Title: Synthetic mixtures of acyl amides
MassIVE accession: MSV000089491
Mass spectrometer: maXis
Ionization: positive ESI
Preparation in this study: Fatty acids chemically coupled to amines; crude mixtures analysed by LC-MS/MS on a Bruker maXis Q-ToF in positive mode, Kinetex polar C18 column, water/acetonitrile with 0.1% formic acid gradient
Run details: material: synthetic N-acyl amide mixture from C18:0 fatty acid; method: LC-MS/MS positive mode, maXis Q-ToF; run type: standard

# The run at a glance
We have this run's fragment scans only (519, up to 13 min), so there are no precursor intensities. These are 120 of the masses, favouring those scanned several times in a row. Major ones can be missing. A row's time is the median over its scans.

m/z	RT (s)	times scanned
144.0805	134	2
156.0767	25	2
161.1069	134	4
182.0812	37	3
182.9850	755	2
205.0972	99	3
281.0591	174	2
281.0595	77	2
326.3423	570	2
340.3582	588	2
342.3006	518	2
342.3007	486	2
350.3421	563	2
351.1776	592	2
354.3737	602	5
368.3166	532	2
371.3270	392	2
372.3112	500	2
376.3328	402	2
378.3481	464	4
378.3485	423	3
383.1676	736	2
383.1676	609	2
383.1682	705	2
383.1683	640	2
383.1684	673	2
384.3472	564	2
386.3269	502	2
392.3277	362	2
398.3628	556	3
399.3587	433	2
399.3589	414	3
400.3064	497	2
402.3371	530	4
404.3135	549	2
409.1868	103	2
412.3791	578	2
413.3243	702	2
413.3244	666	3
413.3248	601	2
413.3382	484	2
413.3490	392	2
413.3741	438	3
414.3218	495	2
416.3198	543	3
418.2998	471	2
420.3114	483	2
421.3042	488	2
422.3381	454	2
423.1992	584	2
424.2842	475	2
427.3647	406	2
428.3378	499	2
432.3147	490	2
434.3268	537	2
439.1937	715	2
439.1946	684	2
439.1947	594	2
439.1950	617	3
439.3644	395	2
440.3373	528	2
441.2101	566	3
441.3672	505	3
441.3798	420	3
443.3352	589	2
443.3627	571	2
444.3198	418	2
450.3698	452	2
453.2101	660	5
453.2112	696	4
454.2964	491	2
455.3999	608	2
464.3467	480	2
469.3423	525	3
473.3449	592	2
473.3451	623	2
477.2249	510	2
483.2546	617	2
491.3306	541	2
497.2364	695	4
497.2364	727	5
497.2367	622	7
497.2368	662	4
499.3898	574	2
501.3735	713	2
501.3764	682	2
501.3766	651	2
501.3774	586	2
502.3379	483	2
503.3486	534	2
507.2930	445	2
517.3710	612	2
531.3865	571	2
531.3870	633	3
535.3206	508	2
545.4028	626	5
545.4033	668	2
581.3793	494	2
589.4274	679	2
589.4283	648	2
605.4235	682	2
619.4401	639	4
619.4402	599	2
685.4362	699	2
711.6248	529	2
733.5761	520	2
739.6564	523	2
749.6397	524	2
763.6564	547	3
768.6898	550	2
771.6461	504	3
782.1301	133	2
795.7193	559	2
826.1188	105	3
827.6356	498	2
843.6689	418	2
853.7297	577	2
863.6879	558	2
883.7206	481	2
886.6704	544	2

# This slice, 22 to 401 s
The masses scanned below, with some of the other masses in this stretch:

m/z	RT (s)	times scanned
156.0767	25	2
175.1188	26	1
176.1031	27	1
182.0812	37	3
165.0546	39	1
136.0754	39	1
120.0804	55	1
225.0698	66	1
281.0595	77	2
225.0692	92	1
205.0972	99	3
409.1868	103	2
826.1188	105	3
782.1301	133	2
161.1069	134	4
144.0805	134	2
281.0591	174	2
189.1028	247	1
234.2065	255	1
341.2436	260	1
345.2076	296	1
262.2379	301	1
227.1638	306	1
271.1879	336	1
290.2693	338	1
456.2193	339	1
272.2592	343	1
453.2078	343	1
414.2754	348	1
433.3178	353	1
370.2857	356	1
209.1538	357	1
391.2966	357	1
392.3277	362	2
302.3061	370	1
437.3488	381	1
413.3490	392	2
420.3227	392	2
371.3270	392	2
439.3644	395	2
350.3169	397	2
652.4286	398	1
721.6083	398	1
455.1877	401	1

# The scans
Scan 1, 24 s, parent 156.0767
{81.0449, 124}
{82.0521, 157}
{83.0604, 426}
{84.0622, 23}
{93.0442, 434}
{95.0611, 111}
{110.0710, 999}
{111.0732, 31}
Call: Level 2: histidine | C6H9N3O2 | [M+H]+ | NC(Cc1cnc[nH]1)C(=O)O No standard was run, so an isomer is possible. Class: Carboxylic acids and derivatives.
Assigned peaks:
  110.0710 C5H8N3+ histidine immonium
  95.0611 C5H7N2+
  93.0442 C5H5N2+
  83.0604 C4H7N2+ from *Cc1cnc[nH]1
  81.0449 C4H5N2+ from *Cc1cnc[nH]1

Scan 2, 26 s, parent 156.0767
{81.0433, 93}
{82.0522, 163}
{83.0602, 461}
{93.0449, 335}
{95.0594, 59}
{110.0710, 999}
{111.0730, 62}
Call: Putatively histidine (C6H9N3O2, [M+H]+): NC(Cc1cnc[nH]1)C(=O)O. Class: Organic acids and derivatives > Carboxylic acids and derivatives.
Assigned peaks:
  110.0710 C5H8N3+ histidine immonium
  95.0594 C5H7N2+
  93.0449 C5H5N2+
  83.0602 C4H7N2+ from *Cc1cnc[nH]1

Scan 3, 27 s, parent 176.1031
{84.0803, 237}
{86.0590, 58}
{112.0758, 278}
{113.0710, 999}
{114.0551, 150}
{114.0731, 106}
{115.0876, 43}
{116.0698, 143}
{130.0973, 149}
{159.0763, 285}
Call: C6H13N3O3, [M+H]+: Citrulline or an isomer (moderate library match). N=C(O)NCCCC(N)C(=O)O. Class: Carboxylic acids and derivatives.
Assigned peaks:
  159.0763 C6H11N2O3+
  116.0698 C5H10NO2+
  114.0551 C5H8NO2+
  113.0710 C5H9N2O+
  86.0590 C4H8NO+

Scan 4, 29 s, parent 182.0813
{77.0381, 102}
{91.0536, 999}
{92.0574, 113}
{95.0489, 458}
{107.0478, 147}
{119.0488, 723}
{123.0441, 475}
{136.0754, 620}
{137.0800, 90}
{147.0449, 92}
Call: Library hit: Tyrosine; C9H11NO3; [M+H]+; NC(Cc1ccc(O)cc1)C(=O)O. Class: Organic acids and derivatives / Carboxylic acids and derivatives.
Assigned peaks:
  136.0754 C8H10NO+ tyrosine immonium
  119.0488 C8H7O+
  95.0489 C6H7O+ from *c1ccc(O)cc1
  91.0536 C7H7+ benzyl/tropylium
  77.0381 C6H5+ phenyl

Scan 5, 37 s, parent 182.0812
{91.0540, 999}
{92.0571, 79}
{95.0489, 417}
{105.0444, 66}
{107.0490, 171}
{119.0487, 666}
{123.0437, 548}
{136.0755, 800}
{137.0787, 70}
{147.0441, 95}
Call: C9H11NO3, seen as [M+H]+. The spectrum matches Tyrosine, NC(Cc1ccc(O)cc1)C(=O)O (MSI level 2). Compound class: Organic acids and derivatives / Carboxylic acids and derivatives.
Assigned peaks:
  147.0441 C9H7O2+
  136.0755 C8H10NO+ tyrosine immonium
  119.0487 C8H7O+
  107.0490 C7H7O+ hydroxybenzyl
  95.0489 C6H7O+ from *c1ccc(O)cc1
  91.0540 C7H7+ benzyl/tropylium

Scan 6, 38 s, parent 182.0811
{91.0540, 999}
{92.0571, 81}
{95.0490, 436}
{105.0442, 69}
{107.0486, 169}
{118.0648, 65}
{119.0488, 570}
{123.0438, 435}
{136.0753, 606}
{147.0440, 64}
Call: Tyrosine, C9H11NO3, [M+H]+, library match (level 2). SMILES NC(Cc1ccc(O)cc1)C(=O)O. Class: Carboxylic acids and derivatives.
Assigned peaks:
  147.0440 C9H7O2+
  136.0753 C8H10NO+ tyrosine immonium
  119.0488 C8H7O+
  118.0648 C8H8N+
  107.0486 C7H7O+ hydroxybenzyl
  95.0490 C6H7O+ from *c1ccc(O)cc1
  91.0540 C7H7+ benzyl/tropylium

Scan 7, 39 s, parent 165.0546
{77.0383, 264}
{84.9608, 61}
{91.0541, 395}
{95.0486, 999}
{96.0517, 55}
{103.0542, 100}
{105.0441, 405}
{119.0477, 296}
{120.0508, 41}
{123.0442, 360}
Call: Comes out with scan 4, and the two masses fit one molecule, C9H11NO3, as [M+H]+ there and [M+H-NH3]+ here. The ion is then C9H9O3+.
Assigned peaks:
  103.0542 C8H7+
  95.0486 C6H7O+
  91.0541 C7H7+
  77.0383 C6H5+

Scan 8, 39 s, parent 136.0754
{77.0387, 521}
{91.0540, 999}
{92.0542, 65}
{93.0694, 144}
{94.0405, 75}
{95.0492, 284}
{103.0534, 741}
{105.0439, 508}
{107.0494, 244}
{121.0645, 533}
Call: Ion formula C8H10NO+; adduct and structure open. Possibly formed in the source. (p = 1.00).
Assigned peaks:
  107.0494 C7H7O+
  95.0492 C6H7O+
  93.0694 C7H9+
  91.0540 C7H7+
  77.0387 C6H5+

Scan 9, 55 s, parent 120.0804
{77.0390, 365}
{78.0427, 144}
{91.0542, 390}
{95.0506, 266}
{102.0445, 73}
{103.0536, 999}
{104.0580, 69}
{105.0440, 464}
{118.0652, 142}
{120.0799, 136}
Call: Ion formula C8H10N+; adduct and structure open. (p = 1.00).
Assigned peaks:
  120.0799 precursor
  103.0536 C8H7+
  91.0542 C7H7+
  77.0390 C6H5+

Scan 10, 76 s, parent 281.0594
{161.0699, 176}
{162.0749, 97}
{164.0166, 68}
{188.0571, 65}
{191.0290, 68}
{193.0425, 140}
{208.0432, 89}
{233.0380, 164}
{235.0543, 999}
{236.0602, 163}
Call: Likely formula C12H12N2O4S ([M+H]+, ion C12H13N2O4S+).

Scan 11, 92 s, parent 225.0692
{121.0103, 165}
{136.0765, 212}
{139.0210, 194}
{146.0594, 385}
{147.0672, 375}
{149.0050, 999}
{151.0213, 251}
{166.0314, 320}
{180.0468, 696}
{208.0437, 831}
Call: Likely formula C10H12N2O2S ([M+H]+, ion C10H13N2O2S+). (p = 0.93).
Chance of each structure for C10H12N2O2S [M+H]+:
  NCCc1cc(O)c2c(c1)SCC(=O)N2 (in silico): 0.06
  NCCc1cc(O)c2c(c1)SC(=O)CN2 (in silico): 0.04
  NCCc1ccc(O)c2c1SC(C=O)N2: 0.03
  NCCc1ccc(O)c2c1SCC(=O)N2 (in silico): 0.03
  none of these: 0.84
Assigned peaks:
  180.0468 C9H10NOS+
  166.0314 C8H8NOS+
  151.0213 C8H7OS+
  149.0050 C8H5OS+
  147.0672 C9H9NO+•
  146.0594 C9H8NO+
  139.0210 C7H7OS+
  121.0103 C7H5S+

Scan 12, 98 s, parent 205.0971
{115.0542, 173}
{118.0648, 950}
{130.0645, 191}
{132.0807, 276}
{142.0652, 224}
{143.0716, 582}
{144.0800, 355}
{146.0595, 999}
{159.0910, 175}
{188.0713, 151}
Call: C11H12N2O2, seen as [M+H]+. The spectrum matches Tryptophan, c1cccc2[nH]cc(CC(N)C(=O)O)c12 (MSI level 2). Belongs to Organoheterocyclic compounds / Indoles and derivatives.
Assigned peaks:
  159.0910 C10H11N2+ tryptophan immonium
  146.0595 C9H8NO+
  144.0800 C10H10N+
  143.0716 C10H9N+•
  142.0652 C10H8N+
  132.0807 C9H10N+ from *Cc1c[nH]c2ccccc12
  130.0645 C9H8N+ indolylmethyl (quinolinium)
  118.0648 C8H8N+ from *c1c[nH]c2ccccc12
  115.0542 C9H7+

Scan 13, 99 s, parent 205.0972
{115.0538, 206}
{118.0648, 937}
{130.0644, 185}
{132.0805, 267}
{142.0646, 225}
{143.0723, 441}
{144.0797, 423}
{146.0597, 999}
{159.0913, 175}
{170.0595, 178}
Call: [M+H]+ of Tryptophan (C11H12N2O2); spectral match. NC(Cc1c[nH]c2ccccc12)C(=O)O. (Indoles and derivatives).
Assigned peaks:
  170.0595 C11H8NO+
  159.0913 C10H11N2+ tryptophan immonium
  146.0597 C9H8NO+
  144.0797 C10H10N+
  143.0723 C10H9N+•
  142.0646 C10H8N+
  132.0805 C9H10N+ from *Cc1c[nH]c2ccccc12
  130.0644 C9H8N+ indolylmethyl (quinolinium)
  118.0648 C8H8N+ from *c1c[nH]c2ccccc12
  115.0538 C9H7+

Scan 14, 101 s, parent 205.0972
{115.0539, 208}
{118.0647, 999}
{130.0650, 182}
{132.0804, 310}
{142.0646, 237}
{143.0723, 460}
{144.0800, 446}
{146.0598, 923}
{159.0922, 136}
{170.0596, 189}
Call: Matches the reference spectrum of Tryptophan. Formula C11H12N2O2, ion [M+H]+, structure NC(Cc1c[nH]c2ccccc12)C(=O)O. (Organoheterocyclic compounds > Indoles and derivatives).
Assigned peaks:
  170.0596 C11H8NO+
  159.0922 C10H11N2+ tryptophan immonium
  146.0598 C9H8NO+
  144.0800 C10H10N+
  143.0723 C10H9N+•
  142.0646 C10H8N+
  132.0804 C9H10N+ from *Cc1c[nH]c2ccccc12
  130.0650 C9H8N+ indolylmethyl (quinolinium)
  118.0647 C8H8N+ from *c1c[nH]c2ccccc12
  115.0539 C9H7+

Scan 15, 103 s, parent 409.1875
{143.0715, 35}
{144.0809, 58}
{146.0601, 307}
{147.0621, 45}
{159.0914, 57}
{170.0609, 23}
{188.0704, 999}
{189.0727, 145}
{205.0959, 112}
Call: Comes out with scan 12, and the two masses fit one molecule, C11H12N2O2, as [M+H]+ there and [2M+H]+ here. So this ion is probably C22H25N4O4+.
Assigned peaks:
  205.0959 C11H13N2O2+
  188.0704 C11H10NO2+
  159.0914 C10H11N2+
  146.0601 C9H8NO+
  144.0809 C10H10N+

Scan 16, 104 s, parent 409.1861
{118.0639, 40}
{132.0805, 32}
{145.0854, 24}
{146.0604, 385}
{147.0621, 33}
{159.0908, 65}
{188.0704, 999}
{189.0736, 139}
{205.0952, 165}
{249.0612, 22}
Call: Appears at about the same time as scan 12, and together they fit one molecule, C11H12N2O2, as [M+H]+ there and [2M+H]+ here. So this ion is probably C22H25N4O4+.
Assigned peaks:
  188.0704 C11H10NO2+
  159.0908 C10H11N2+
  146.0604 C9H8NO+

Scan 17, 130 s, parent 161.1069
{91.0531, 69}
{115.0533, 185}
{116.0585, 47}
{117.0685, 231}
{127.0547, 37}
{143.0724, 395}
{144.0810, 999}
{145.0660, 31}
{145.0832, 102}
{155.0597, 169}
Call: [M+H]+ of C10H12N2, probably Tryptamine, NCCc1c[nH]c2ccccc12. (p = 0.83). Likely class: Indoles and derivatives.
Chance of each structure for C10H12N2 [M+H]+:
  Tryptamine, NCCc1c[nH]c2ccccc12: 0.83
  none of these: 0.17
Assigned peaks:
  144.0810 C10H10N+
  143.0724 C10H9N+•
  115.0533 C9H7+
  91.0531 C7H7+

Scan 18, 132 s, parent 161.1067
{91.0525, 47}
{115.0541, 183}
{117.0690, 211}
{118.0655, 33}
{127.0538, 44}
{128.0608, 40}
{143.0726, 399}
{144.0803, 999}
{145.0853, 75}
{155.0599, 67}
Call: [M+H]+ of C10H12N2, probably Tryptamine, NCCc1c[nH]c2ccccc12. (p = 0.83). Likely class: Indoles and derivatives.
Chance of each structure for C10H12N2 [M+H]+:
  Tryptamine, NCCc1c[nH]c2ccccc12: 0.83
  none of these: 0.17
Assigned peaks:
  144.0803 C10H10N+
  143.0726 C10H9N+•
  117.0690 C9H9+
  115.0541 C9H7+

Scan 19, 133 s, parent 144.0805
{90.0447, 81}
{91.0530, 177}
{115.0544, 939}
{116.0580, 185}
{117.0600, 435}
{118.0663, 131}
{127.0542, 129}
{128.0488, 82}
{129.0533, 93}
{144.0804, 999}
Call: Elutes with scan 17, and the two masses fit one molecule, C10H12N2, as [M+H]+ there and [M+H-NH3]+ here. So this ion is probably C10H10N+.
Assigned peaks:
  144.0804 precursor
  128.0488 C9H6N+
  127.0542 C10H7+
  115.0544 C9H7+
  91.0530 C7H7+

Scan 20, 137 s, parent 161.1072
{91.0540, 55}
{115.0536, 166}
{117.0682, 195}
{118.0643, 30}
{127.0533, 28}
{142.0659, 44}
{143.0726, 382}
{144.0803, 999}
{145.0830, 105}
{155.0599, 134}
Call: [M+H]+ of C10H12N2, probably Tryptamine, NCCc1c[nH]c2ccccc12. (p = 0.83). Likely class: Indoles and derivatives.
Chance of each structure for C10H12N2 [M+H]+:
  Tryptamine, NCCc1c[nH]c2ccccc12: 0.83
  none of these: 0.17
Assigned peaks:
  144.0803 C10H10N+
  143.0726 C10H9N+•
  115.0536 C9H7+
  91.0540 C7H7+

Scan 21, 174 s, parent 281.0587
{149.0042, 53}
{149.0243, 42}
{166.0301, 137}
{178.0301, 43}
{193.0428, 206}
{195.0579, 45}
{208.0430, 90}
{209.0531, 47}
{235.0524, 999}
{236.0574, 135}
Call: Likely formula C12H12N2O4S ([M+H]+, ion C12H13N2O4S+). (p = 0.92).
Assigned peaks:
  235.0524 C11H11N2O2S+
  208.0430 C10H10NO2S+
  195.0579 C9H11N2OS+
  193.0428 C9H9N2OS+

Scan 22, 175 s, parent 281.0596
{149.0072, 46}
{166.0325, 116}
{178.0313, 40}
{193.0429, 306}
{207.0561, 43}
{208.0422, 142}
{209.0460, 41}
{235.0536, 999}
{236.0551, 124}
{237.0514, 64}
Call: Likely formula C12H12N2O4S ([M+H]+, ion C12H13N2O4S+). (p = 0.92).
Assigned peaks:
  235.0536 C11H11N2O2S+
  208.0422 C10H10NO2S+
  193.0429 C9H9N2OS+
  178.0313 C9H8NOS+
  166.0325 C8H8NOS+

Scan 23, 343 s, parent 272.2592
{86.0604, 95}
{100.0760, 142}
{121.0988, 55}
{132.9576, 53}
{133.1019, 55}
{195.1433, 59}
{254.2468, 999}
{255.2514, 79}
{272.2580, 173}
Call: Likely formula C16H33NO2 ([M+H]+, ion C16H34NO2+). (p = 0.80).
Chance of each structure for C16H33NO2 [M+H]+:
  CCCCCCCCCCCCN1CCOC(O)C1 (in silico): 0.11
  none of these: 0.89
Assigned peaks:
  272.2580 precursor
  254.2468 C16H32NO+
  100.0760 C5H10NO+
  86.0604 C4H8NO+

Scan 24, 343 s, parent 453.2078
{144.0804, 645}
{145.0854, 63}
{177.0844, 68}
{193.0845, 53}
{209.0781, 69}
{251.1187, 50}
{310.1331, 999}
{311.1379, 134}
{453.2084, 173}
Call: Best ion formula, uncertain: C31H25N4+. (p = 0.71).
Assigned peaks:
  453.2084 precursor
  310.1331 C21H16N3+
  144.0804 C10H10N+

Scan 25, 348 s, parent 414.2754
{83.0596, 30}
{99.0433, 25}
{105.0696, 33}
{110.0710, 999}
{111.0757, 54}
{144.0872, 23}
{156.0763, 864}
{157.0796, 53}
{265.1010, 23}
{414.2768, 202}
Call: Likely formula C24H35N3O3 ([M+H]+, ion C24H36N3O3+). (p = 0.79). Likely class: Carboxylic acids and derivatives.
Assigned peaks:
  414.2768 precursor
  156.0763 C6H10N3O2+
  110.0710 C5H8N3+

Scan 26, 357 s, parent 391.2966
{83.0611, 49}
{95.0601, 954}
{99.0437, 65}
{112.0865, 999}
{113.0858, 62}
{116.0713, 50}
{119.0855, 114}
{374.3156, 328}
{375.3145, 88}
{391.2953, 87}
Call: Best ion formula, uncertain: C23H39N2O3+. This ion alone may not settle the call. Much of the strong signal is not assigned to this ion.

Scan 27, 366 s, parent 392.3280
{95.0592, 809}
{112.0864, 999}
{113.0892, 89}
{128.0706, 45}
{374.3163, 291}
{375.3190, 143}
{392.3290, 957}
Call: Losses from the precursor: H2O to 374.3163. By mass alone: 112.0864 C5H10N3+.

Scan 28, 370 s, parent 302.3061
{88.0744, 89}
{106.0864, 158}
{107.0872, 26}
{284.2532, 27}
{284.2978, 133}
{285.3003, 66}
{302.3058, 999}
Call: Ion formula C18H40NO2+; adduct and structure open. A better scan would help confirm this.

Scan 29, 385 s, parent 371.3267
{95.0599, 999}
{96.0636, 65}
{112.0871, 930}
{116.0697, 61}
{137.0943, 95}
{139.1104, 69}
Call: Ion formula C21H43N2O3+; adduct and structure open. (p = 0.96). Likely class: Carboxylic acids and derivatives. A better scan would help confirm this.
Assigned peaks:
  139.1104 C9H15O+
  116.0697 C5H10NO2+
  95.0599 C5H7N2+

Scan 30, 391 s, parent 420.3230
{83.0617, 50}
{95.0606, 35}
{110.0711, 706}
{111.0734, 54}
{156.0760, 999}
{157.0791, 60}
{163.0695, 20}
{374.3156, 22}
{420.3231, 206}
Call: A weak lead: FA 18:1 amide of histidine, C24H41N3O3, [M+H]+. (p = 0.59).
Assigned peaks:
  420.3231 precursor
  156.0760 C6H10N3O2+
  110.0711 C5H8N3+

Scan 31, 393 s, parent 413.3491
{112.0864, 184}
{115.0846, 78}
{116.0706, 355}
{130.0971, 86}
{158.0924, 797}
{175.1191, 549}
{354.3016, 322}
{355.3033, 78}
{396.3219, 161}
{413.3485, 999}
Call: [M+H]+ of C16:0 N-Acyl Arginine (C22H44N4O3); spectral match. NC(N)=NCCCC(NC(=O)CCCCCCCCCCCCCCC)C(=O)O Branching and double-bond position are not determined by this spectrum.
Assigned peaks:
  413.3485 precursor
  396.3219 C22H42N3O3+
  175.1191 C6H15N4O2+
  158.0924 C6H12N3O2+
  130.0971 C5H12N3O+
  116.0706 C5H10NO2+
  112.0864 C5H10N3+

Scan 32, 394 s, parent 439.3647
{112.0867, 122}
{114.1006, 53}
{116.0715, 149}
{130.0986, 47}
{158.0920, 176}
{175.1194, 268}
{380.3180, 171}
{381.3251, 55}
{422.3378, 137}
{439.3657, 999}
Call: Likely formula C24H46N4O3 ([M+H]+, ion C24H47N4O3+). (p = 0.93). Likely class: Carboxylic acids and derivatives. A better scan would help confirm this.
Assigned peaks:
  439.3657 precursor
  422.3378 C24H44N3O3+
  158.0920 C6H12N3O2+
  112.0867 C5H10N3+

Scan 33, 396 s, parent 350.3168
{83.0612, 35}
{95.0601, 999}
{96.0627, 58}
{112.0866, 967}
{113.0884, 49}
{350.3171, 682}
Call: Ion formula C21H40N3O+; adduct and structure open. (p = 1.00). Likely class: Fatty Acyls.
Assigned peaks:
  350.3171 precursor
  112.0866 C5H10N3+
  95.0601 C5H7N2+

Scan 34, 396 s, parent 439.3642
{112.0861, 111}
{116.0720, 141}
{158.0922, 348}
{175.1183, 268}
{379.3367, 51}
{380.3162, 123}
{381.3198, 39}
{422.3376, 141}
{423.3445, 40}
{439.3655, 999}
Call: A weak lead: FA 18:1 amide of arginine, C24H46N4O3, [M+H]+. (p = 0.50).
Assigned peaks:
  439.3655 precursor
  423.3445 C24H45N3O3+•
  422.3376 C24H44N3O3+
  380.3162 C23H42NO3+
  175.1183 C6H15N4O2+
  158.0922 C6H12N3O2+
  112.0861 C5H10N3+

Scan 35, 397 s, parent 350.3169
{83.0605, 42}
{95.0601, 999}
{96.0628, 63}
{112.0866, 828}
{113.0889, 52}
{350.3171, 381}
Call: Ion formula C21H40N3O+; adduct and structure open. (p = 1.00). Likely class: Fatty Acyls.
Assigned peaks:
  350.3171 precursor
  112.0866 C5H10N3+
  95.0601 C5H7N2+
  83.0605 C4H7N2+

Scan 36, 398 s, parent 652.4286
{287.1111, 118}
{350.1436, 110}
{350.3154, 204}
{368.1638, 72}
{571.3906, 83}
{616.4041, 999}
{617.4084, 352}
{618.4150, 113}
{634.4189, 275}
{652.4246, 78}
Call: Best ion formula, uncertain: C33H58N5O8+. (p = 0.66).
Assigned peaks:
  652.4246 precursor
  616.4041 C33H54N5O6+
  350.3154 C21H40N3O+
  350.1436 C12H22N4O8+•
  287.1111 C13H19O7+

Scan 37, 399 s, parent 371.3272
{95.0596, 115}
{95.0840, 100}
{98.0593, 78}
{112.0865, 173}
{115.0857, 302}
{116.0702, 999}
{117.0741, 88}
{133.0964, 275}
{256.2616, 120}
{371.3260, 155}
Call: Ion formula C21H43N2O3+; adduct and structure open. (p = 1.00). Likely class: Carboxylic acids and derivatives.
Assigned peaks:
  371.3260 precursor
  133.0964 C5H13N2O2+
  116.0702 C5H10NO2+
  115.0857 C5H11N2O+
  98.0593 C5H8NO+
  95.0596 C5H7N2+

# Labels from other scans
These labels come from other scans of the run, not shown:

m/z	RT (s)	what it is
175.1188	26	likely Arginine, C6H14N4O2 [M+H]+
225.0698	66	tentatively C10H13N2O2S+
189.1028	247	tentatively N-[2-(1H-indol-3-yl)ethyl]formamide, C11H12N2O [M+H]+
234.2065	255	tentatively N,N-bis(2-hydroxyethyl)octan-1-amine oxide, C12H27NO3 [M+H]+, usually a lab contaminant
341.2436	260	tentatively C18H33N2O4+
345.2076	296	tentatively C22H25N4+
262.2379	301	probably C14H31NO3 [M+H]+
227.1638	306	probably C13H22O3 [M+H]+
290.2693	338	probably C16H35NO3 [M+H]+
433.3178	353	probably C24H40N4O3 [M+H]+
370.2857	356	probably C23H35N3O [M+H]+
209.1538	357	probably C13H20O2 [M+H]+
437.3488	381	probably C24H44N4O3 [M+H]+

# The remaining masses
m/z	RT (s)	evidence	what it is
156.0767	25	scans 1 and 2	putatively histidine, C6H9N3O2 [M+H]+
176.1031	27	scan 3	tentatively Citrulline or an isomer, C6H13N3O3 [M+H]+
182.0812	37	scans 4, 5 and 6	putatively Tyrosine, C9H11NO3 [M+H]+
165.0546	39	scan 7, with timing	probably [M+H-NH3]+ of the molecule that gives 182.0812 (putatively Tyrosine)
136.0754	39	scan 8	C8H10NO+
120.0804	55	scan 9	C8H10N+
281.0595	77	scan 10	probably C12H12N2O4S [M+H]+
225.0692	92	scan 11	probably C10H12N2O2S [M+H]+
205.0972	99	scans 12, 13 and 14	putatively Tryptophan, C11H12N2O2 [M+H]+
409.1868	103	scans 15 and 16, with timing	probably [2M+H]+ of the molecule that gives 205.0972 (putatively Tryptophan)
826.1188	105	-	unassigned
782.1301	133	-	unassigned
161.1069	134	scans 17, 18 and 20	likely Tryptamine, C10H12N2 [M+H]+
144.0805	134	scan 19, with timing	probably [M+H-NH3]+ of the molecule that gives 161.1069 (likely Tryptamine)
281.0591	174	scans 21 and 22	probably C12H12N2O4S [M+H]+
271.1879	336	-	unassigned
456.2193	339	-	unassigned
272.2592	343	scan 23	probably C16H33NO2 [M+H]+
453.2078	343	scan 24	tentatively C31H25N4+
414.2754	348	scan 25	probably C24H35N3O3 [M+H]+
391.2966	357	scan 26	tentatively C23H39N2O3+ (the spectrum may be mixed)
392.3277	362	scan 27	unassigned
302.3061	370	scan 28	probably C18H40NO2+
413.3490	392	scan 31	putatively C16:0 N-Acyl Arginine or an isomer, C22H44N4O3 [M+H]+
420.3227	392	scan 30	tentatively FA 18:1 amide of histidine, C24H41N3O3 [M+H]+
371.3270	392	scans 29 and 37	probably C21H43N2O3+
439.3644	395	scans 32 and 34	tentatively FA 18:1 amide of arginine, C24H46N4O3 [M+H]+
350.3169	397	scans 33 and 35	C21H40N3O+
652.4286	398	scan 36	tentatively C33H58N5O8+
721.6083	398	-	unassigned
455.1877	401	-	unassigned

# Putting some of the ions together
- At 37 s, 2 masses probably come from one molecule, putatively Tyrosine (C9H11NO3): 182.0812 [M+H]+ and 165.0546 [M+H-NH3]+.
- At 99 s, 2 masses probably come from one molecule, putatively Tryptophan (C11H12N2O2): 205.0972 [M+H]+ and 409.1868 [2M+H]+.
- At 134 s, 2 masses probably come from one molecule, likely Tryptamine (C10H12N2): 161.1069 [M+H]+ and 144.0805 [M+H-NH3]+.